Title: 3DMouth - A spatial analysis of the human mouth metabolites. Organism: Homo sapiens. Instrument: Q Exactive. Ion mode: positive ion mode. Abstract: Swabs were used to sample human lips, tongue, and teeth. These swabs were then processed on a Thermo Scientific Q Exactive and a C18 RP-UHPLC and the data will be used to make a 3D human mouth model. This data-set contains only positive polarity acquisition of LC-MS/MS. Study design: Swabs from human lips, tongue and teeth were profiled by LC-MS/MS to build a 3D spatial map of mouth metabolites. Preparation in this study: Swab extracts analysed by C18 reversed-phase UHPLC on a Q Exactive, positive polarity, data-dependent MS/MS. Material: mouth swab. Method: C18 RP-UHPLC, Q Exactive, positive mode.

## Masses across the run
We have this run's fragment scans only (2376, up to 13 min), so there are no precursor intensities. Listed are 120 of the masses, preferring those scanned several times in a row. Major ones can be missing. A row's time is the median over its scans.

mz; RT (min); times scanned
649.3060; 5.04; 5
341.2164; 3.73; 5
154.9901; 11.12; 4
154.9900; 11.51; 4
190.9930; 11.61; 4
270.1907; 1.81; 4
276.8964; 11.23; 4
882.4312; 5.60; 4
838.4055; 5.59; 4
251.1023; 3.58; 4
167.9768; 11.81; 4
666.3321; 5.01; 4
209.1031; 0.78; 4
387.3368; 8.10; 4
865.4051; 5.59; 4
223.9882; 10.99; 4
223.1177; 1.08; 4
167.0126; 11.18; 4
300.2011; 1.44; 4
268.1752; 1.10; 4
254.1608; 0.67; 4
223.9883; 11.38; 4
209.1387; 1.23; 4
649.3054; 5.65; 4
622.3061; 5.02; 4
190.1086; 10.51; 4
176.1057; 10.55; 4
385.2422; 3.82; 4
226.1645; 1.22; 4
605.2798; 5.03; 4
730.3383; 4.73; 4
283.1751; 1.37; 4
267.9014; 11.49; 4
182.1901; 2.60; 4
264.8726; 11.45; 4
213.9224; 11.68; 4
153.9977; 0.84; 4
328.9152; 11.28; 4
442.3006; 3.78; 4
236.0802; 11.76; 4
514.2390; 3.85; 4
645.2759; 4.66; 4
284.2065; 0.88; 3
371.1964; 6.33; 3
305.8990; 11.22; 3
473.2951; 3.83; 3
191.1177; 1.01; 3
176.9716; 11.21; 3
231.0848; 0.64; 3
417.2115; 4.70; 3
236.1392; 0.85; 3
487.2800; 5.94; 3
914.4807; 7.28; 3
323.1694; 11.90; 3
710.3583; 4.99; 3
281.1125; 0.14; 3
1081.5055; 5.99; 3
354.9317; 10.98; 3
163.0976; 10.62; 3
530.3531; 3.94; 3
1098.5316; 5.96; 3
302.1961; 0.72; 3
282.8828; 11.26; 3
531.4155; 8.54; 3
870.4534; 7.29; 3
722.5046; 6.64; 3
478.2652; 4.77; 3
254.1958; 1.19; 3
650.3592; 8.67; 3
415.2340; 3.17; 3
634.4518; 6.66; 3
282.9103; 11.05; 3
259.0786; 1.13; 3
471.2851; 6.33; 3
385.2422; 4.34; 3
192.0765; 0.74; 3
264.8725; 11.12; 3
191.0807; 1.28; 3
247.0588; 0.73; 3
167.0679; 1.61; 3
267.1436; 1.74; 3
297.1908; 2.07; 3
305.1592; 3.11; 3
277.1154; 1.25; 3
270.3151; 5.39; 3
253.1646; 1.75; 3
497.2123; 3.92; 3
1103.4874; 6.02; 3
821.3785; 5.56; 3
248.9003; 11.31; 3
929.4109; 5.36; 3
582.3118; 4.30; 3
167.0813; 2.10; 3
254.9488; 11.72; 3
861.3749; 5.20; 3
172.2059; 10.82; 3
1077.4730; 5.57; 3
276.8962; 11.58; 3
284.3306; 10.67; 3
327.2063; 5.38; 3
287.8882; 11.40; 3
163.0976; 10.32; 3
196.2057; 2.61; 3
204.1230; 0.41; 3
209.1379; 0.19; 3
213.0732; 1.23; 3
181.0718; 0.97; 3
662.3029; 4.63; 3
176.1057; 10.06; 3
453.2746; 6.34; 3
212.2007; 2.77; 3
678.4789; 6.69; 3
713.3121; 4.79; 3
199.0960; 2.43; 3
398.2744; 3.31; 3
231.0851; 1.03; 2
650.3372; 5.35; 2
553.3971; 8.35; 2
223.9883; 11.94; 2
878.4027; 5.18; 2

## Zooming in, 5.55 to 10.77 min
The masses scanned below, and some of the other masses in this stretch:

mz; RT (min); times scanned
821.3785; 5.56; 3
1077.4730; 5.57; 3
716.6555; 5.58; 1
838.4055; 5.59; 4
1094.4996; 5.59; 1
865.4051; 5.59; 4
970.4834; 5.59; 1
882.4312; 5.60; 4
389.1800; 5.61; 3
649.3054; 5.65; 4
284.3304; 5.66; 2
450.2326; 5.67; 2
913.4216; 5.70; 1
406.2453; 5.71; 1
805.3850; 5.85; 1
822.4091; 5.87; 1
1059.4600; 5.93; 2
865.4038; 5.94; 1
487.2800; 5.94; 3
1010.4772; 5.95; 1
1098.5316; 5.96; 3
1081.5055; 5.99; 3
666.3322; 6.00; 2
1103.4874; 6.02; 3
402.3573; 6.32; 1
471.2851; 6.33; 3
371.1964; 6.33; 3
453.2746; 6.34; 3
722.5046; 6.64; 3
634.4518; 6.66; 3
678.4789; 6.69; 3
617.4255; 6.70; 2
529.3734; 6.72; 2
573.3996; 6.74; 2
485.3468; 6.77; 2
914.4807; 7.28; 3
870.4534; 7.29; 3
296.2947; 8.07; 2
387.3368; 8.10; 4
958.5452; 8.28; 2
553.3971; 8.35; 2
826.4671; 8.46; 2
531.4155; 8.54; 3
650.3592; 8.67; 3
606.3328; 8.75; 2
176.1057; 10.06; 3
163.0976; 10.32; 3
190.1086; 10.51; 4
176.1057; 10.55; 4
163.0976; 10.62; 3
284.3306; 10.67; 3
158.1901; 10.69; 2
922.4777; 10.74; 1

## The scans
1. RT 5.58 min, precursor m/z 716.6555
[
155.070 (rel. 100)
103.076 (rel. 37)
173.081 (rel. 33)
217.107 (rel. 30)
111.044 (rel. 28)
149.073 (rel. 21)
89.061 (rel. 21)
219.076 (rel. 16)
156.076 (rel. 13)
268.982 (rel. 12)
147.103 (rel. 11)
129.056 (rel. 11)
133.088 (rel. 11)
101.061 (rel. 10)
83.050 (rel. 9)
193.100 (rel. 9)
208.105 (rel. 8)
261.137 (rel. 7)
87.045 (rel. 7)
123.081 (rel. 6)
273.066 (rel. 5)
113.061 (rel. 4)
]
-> Tentative composition C46H86NO4+. The call may need more than this one scan.
Candidates for C46H82O4 [M+NH4]+, with the chance of each:
- CCCCCCCCCCCCCCCC(=O)OC(CO)COC1CCC2(C)C(=CCC3C2CCC2(C)C(C(C)CCCC(C)C)CCC32)C1 (20%)
- not listed (80%)

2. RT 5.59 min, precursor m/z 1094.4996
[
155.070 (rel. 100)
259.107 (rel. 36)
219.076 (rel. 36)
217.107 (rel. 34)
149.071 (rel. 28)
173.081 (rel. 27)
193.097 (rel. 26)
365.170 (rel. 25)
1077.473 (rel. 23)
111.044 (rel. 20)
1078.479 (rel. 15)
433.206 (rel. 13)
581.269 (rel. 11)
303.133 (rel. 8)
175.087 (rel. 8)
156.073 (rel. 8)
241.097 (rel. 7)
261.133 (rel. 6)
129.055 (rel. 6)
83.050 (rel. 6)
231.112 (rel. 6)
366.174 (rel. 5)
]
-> Precursor loses NH3 to 1077.473. Fragments with one fitting formula: 83.050 C5H7O+. No formula scored well. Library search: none.

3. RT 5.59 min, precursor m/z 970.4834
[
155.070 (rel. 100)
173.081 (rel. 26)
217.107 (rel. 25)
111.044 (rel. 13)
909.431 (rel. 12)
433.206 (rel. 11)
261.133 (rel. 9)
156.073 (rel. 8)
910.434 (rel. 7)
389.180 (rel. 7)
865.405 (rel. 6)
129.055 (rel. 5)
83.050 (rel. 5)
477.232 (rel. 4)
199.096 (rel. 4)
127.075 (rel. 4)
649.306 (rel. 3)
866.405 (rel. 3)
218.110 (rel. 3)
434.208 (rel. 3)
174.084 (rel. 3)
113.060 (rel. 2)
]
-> Tentative composition C44H76NO22+.

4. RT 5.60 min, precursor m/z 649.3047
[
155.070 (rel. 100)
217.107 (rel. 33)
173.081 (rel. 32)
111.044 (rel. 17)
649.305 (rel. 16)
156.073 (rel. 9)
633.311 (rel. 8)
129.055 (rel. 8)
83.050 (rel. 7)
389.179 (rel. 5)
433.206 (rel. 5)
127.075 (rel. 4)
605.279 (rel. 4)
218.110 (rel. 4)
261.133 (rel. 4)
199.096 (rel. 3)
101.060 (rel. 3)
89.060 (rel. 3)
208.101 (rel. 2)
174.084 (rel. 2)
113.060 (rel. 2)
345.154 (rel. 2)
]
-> Tentative composition C30H49O15+.
Candidates for C30H48O15 [M+H]+, with the chance of each:
- O=C1CCCCC(=O)OCCOCCOC(=O)CCCCC(=O)OCCOCCOC(=O)CCCCC(=O)OCCOCCO1 (in silico) (22%)
- not listed (78%)

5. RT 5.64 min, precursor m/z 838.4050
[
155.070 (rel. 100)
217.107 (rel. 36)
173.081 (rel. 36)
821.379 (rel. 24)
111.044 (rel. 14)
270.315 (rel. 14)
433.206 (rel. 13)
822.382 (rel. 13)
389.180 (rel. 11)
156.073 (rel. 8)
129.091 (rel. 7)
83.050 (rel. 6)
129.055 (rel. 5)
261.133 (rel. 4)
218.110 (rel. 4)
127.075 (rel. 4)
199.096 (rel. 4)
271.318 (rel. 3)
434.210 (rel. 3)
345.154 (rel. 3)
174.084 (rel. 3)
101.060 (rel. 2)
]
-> Precursor loses NH3 to 821.379. Likely formula C38H60O19 ([M+NH4]+, ion C38H64NO19+).

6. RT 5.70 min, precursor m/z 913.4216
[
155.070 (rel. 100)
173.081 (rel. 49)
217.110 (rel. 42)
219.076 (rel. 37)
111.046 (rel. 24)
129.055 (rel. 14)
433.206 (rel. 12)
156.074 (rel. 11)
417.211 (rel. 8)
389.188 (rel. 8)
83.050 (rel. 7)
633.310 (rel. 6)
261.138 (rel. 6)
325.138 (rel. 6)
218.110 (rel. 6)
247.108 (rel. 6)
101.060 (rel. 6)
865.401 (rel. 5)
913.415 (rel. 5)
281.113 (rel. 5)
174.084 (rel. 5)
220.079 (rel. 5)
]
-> Fragments with one fitting formula: 111.046 C6H7O2+, 83.050 C5H7O+. No formula scored well. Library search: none.

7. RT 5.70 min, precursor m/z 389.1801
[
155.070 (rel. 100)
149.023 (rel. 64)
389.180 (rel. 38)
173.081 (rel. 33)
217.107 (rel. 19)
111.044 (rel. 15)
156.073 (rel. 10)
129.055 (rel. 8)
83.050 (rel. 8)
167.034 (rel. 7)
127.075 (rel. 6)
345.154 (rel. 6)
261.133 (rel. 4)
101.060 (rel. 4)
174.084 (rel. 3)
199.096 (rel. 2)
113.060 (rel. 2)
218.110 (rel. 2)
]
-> Tentatively 1,4,7,14,17-pentaoxacyclotricosane-8,13,18,23-tetrone, O=C1CCCCC(=O)OCCOC(=O)CCCCC(=O)OCCOCCO1 (C18H28O9, [M+H]+).
Candidates for C18H28O9 [M+H]+, with the chance of each:
- 1,4,7,14,17-pentaoxacyclotricosane-8,13,18,23-tetrone, O=C1CCCCC(=O)OCCOC(=O)CCCCC(=O)OCCOCCO1 (65%)
- not listed (35%)

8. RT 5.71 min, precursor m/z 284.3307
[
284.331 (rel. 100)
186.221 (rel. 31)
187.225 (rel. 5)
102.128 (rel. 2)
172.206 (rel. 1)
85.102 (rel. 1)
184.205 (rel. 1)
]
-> Tentative composition C19H42N+.

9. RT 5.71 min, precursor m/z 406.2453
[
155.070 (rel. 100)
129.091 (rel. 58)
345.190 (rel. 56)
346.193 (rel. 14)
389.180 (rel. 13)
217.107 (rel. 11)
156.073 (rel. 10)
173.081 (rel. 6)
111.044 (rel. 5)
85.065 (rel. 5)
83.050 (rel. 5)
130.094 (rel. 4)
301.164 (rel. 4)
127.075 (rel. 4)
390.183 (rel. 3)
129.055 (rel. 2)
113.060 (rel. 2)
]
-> Candidate ion formulas, none certain: C19H36NO8+, score 0.10. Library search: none.

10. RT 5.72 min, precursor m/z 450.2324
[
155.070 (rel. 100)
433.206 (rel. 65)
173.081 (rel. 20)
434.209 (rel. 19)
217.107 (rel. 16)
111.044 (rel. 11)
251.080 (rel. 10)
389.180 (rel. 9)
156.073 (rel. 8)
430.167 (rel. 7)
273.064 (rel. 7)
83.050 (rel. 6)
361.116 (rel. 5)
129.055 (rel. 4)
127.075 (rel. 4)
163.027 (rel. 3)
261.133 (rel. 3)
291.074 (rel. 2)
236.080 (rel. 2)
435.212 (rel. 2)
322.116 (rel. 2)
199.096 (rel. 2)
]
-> Precursor loses NH3 to 433.206. Likely 1,4,7,14,17,20-hexaoxacyclohexacosane-8,13,21,26-tetrone, O=C1CCCCC(=O)OCCOCCOC(=O)CCCCC(=O)OCCOCCO1 (C20H32O10, [M+NH4]+). Class: Carboxylic acids and derivatives.
Candidates for C20H32O10 [M+NH4]+, with the chance of each:
- 1,4,7,14,17,20-hexaoxacyclohexacosane-8,13,21,26-tetrone, O=C1CCCCC(=O)OCCOCCOC(=O)CCCCC(=O)OCCOCCO1 (73%)
- not listed (27%)

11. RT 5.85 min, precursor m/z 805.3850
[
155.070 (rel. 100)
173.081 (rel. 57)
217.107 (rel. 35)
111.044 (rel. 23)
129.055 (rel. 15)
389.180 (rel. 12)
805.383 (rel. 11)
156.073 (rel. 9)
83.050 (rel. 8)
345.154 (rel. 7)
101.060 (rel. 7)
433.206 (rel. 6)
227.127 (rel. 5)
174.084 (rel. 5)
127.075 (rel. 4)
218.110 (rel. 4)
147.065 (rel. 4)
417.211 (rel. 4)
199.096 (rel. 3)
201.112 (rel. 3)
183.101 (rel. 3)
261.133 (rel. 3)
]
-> Likely formula C38H60O18 ([M+H]+, ion C38H61O18+).

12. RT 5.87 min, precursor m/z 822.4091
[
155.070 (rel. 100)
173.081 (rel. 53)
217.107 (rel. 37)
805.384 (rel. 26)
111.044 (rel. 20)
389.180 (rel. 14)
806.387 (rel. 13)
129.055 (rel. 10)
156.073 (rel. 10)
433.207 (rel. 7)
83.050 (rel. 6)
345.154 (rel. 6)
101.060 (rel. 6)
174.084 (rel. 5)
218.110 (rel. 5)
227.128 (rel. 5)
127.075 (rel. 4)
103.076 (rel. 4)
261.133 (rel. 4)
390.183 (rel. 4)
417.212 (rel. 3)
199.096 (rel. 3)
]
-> Appears at about the same time as scan 11, and the two masses fit one molecule, C38H60O18, as [M+H]+ there and [M+NH4]+ here. The ion is then C38H64NO18+.

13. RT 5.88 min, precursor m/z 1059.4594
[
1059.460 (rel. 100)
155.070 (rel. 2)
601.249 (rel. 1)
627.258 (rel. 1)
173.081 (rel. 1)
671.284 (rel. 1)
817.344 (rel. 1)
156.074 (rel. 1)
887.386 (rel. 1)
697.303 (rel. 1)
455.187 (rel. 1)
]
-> Likely formula C48H76O24 ([M+Na]+, ion C48H76NaO24+). Another ion of the same compound would help confirm this.

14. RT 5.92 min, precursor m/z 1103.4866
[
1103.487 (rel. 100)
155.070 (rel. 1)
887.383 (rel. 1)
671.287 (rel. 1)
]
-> Tentative composition C52H79O25+. This scan alone may not settle the call.
Candidates for C52H78O25 [M+H]+, with the chance of each:
- COCC1OC(OC2C(COCc3ccccc3)OC(C)C(OC)C2OC)C(OC)C(OC)C1OC1OC(CO)C(OC2OC(CO)C(OC3OC4COC(c5ccccc5)OC4C(O)C3O)C(O)C2O)C(OC)C1OC (11%)
- not listed (89%)

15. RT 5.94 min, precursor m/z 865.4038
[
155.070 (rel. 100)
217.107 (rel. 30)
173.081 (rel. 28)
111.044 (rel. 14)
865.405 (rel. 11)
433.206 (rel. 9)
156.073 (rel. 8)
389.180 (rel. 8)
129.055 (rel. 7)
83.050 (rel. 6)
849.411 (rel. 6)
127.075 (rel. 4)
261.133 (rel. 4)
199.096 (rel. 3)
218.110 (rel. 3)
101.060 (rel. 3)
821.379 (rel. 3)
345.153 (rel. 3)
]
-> Likely formula C40H64O20 ([M+H]+, ion C40H65O20+).
Candidates for C40H64O20 [M+H]+, with the chance of each:
- O=C1CCCCC(=O)OCCOCCOC(=O)CCCCC(=O)OCCOCCOC(=O)CCCCC(=O)OCCOCCOC(=O)CCCCC(=O)OCCOCCO1 (in silico) (20%)
- not listed (80%)

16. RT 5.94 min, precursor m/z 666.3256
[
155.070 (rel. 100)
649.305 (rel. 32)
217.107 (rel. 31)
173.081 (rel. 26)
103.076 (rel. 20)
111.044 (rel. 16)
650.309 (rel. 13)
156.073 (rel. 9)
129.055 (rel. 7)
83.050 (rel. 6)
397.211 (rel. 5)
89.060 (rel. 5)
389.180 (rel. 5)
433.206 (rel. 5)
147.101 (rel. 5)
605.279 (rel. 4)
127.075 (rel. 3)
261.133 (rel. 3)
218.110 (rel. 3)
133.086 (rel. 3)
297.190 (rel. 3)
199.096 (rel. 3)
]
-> Likely formula C30H48O15 ([M+NH4]+, ion C30H52NO15+). This scan alone may not settle the call.
Candidates for C30H48O15 [M+NH4]+, with the chance of each:
- O=C1CCCCC(=O)OCCOCCOC(=O)CCCCC(=O)OCCOCCOC(=O)CCCCC(=O)OCCOCCO1 (in silico) (15%)
- not listed (85%)

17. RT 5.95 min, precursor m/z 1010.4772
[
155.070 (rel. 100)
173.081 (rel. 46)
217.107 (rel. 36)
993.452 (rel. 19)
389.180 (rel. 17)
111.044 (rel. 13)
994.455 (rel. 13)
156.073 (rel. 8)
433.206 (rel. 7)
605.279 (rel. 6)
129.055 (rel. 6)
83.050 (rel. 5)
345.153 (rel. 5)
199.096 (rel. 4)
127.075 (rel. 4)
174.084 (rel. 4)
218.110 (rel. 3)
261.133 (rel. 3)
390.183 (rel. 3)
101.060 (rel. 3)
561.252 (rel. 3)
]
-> Precursor loses NH3 to 993.452. Tentative composition C46H76NO23+.

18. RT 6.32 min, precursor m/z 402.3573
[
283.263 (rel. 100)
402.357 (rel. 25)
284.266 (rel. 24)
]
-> [M]+ of C23H48NO4; probably 2-hexadecanoyloxyethyl-bis(2-hydroxyethyl)-methylazanium, CCCCCCCCCCCCCCCC(=O)OCC[N+](C)(CCO)CCO or a near isomer.

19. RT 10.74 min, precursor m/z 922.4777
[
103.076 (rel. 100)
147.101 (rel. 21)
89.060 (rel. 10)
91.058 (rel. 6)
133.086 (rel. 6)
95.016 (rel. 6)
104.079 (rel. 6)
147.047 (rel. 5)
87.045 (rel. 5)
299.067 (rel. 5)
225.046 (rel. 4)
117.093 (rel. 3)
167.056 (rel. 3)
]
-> Fragments with one fitting formula: 89.060 C4H9O2+, 87.045 C4H7O2+. No formula scored well. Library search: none.

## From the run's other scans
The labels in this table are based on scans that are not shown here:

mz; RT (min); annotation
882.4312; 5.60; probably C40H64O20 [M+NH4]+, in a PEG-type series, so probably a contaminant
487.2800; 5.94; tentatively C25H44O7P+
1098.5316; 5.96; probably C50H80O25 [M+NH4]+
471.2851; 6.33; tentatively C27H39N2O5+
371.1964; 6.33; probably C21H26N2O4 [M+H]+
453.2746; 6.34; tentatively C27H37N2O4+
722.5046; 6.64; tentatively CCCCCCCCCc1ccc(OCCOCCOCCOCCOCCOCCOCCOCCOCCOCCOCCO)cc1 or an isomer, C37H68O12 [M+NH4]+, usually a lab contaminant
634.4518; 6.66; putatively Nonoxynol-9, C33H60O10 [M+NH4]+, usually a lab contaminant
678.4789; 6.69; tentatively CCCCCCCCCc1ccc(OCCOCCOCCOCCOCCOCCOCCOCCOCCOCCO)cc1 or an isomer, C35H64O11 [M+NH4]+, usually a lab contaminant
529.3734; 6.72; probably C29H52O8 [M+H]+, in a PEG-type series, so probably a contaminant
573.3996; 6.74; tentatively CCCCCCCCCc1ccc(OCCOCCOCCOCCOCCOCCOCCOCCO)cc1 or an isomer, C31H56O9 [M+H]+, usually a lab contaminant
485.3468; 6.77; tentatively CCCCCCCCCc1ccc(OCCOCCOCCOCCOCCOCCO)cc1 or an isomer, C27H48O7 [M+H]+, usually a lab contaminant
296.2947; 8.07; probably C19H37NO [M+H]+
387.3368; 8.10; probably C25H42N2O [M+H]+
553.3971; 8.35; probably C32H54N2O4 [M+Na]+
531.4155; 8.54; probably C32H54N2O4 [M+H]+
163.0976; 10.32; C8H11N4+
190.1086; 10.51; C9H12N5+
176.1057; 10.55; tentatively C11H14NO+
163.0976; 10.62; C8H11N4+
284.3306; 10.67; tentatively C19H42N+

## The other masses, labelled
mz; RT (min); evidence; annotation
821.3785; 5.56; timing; probably [M+H]+ of the molecule that gives 838.4055 (C38H60O19), in a PEG-type series, so probably a contaminant
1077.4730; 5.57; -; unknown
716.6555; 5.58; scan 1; tentatively C46H86NO4+
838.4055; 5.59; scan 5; probably C38H60O19 [M+NH4]+, in a PEG-type series, so probably a contaminant
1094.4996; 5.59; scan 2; unknown
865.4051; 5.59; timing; probably [M+H]+ of the molecule that gives 882.4312 (C40H64O20), in a PEG-type series, so probably a contaminant
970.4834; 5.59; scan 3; tentatively C44H76NO22+, in a PEG-type series, so probably a contaminant
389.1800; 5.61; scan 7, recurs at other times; tentatively 1,4,7,14,17-pentaoxacyclotricosane-8,13,18,23-tetrone, C18H28O9 [M+H]+, usually a lab contaminant (perhaps background, or a peak's tail)
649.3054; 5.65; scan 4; tentatively C30H49O15+
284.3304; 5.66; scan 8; tentatively C19H42N+
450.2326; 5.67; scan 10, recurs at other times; likely 1,4,7,14,17,20-hexaoxacyclohexacosane-8,13,21,26-tetrone, C20H32O10 [M+NH4]+, usually a lab contaminant (perhaps background, or a peak's tail)
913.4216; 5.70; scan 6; unknown
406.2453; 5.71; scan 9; unknown
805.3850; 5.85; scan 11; probably C38H60O18 [M+H]+
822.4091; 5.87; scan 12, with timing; probably [M+NH4]+ of the molecule that gives 805.3850 (C38H60O18)
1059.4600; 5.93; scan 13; probably C48H76O24 [M+Na]+
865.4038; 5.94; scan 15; probably C40H64O20 [M+H]+
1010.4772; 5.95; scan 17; tentatively C46H76NO23+
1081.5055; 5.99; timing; probably [M+H]+ of the molecule that gives 1098.5316 (C50H80O25)
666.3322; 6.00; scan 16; probably C30H48O15 [M+NH4]+
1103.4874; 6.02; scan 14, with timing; tentatively C52H79O25+, though it may just be [M+Na]+ of the molecule that gives 1098.5316 (C50H80O25)
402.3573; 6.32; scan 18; likely 2-hexadecanoyloxyethyl-bis(2-hydroxyethyl)-methylazanium or an isomer, C23H48NO4 [M]+, usually a lab contaminant
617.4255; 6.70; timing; probably [M+H]+ of the molecule that gives 634.4518 (putatively Nonoxynol-9), usually a lab contaminant
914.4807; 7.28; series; probably an ethoxylated polymer, in a series with steps of C2H4O
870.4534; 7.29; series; probably an ethoxylated polymer, in a series with steps of C2H4O
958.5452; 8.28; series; probably an ethoxylated polymer, in a series with steps of C2H4O
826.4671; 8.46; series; probably an ethoxylated polymer, in a series with steps of C2H4O
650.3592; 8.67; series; probably an ethoxylated polymer, in a series with steps of C2H4O
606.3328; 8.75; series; probably an ethoxylated polymer, in a series with steps of C2H4O
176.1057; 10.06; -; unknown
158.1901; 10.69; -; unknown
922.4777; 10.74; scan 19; unknown

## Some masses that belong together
- At 5.59 min, 2 masses probably come from one molecule, C38H60O19, in a PEG-type series, so probably a contaminant: 838.4055 [M+NH4]+ and 821.3785 [M+H]+.
- At 5.60 min, 2 masses probably come from one molecule, C40H64O20, in a PEG-type series, so probably a contaminant: 882.4312 [M+NH4]+ and 865.4051 [M+H]+.
- At 5.85 min, 2 masses probably come from one molecule, C38H60O18: 805.3850 [M+H]+ and 822.4091 [M+NH4]+.
- At 5.96 min, 2 masses probably come from one molecule, C50H80O25: 1098.5316 [M+NH4]+ and 1081.5055 [M+H]+.
- At 6.66 min, 2 masses probably come from one molecule, putatively Nonoxynol-9 (C33H60O10), usually a lab contaminant: 634.4518 [M+NH4]+ and 617.4255 [M+H]+.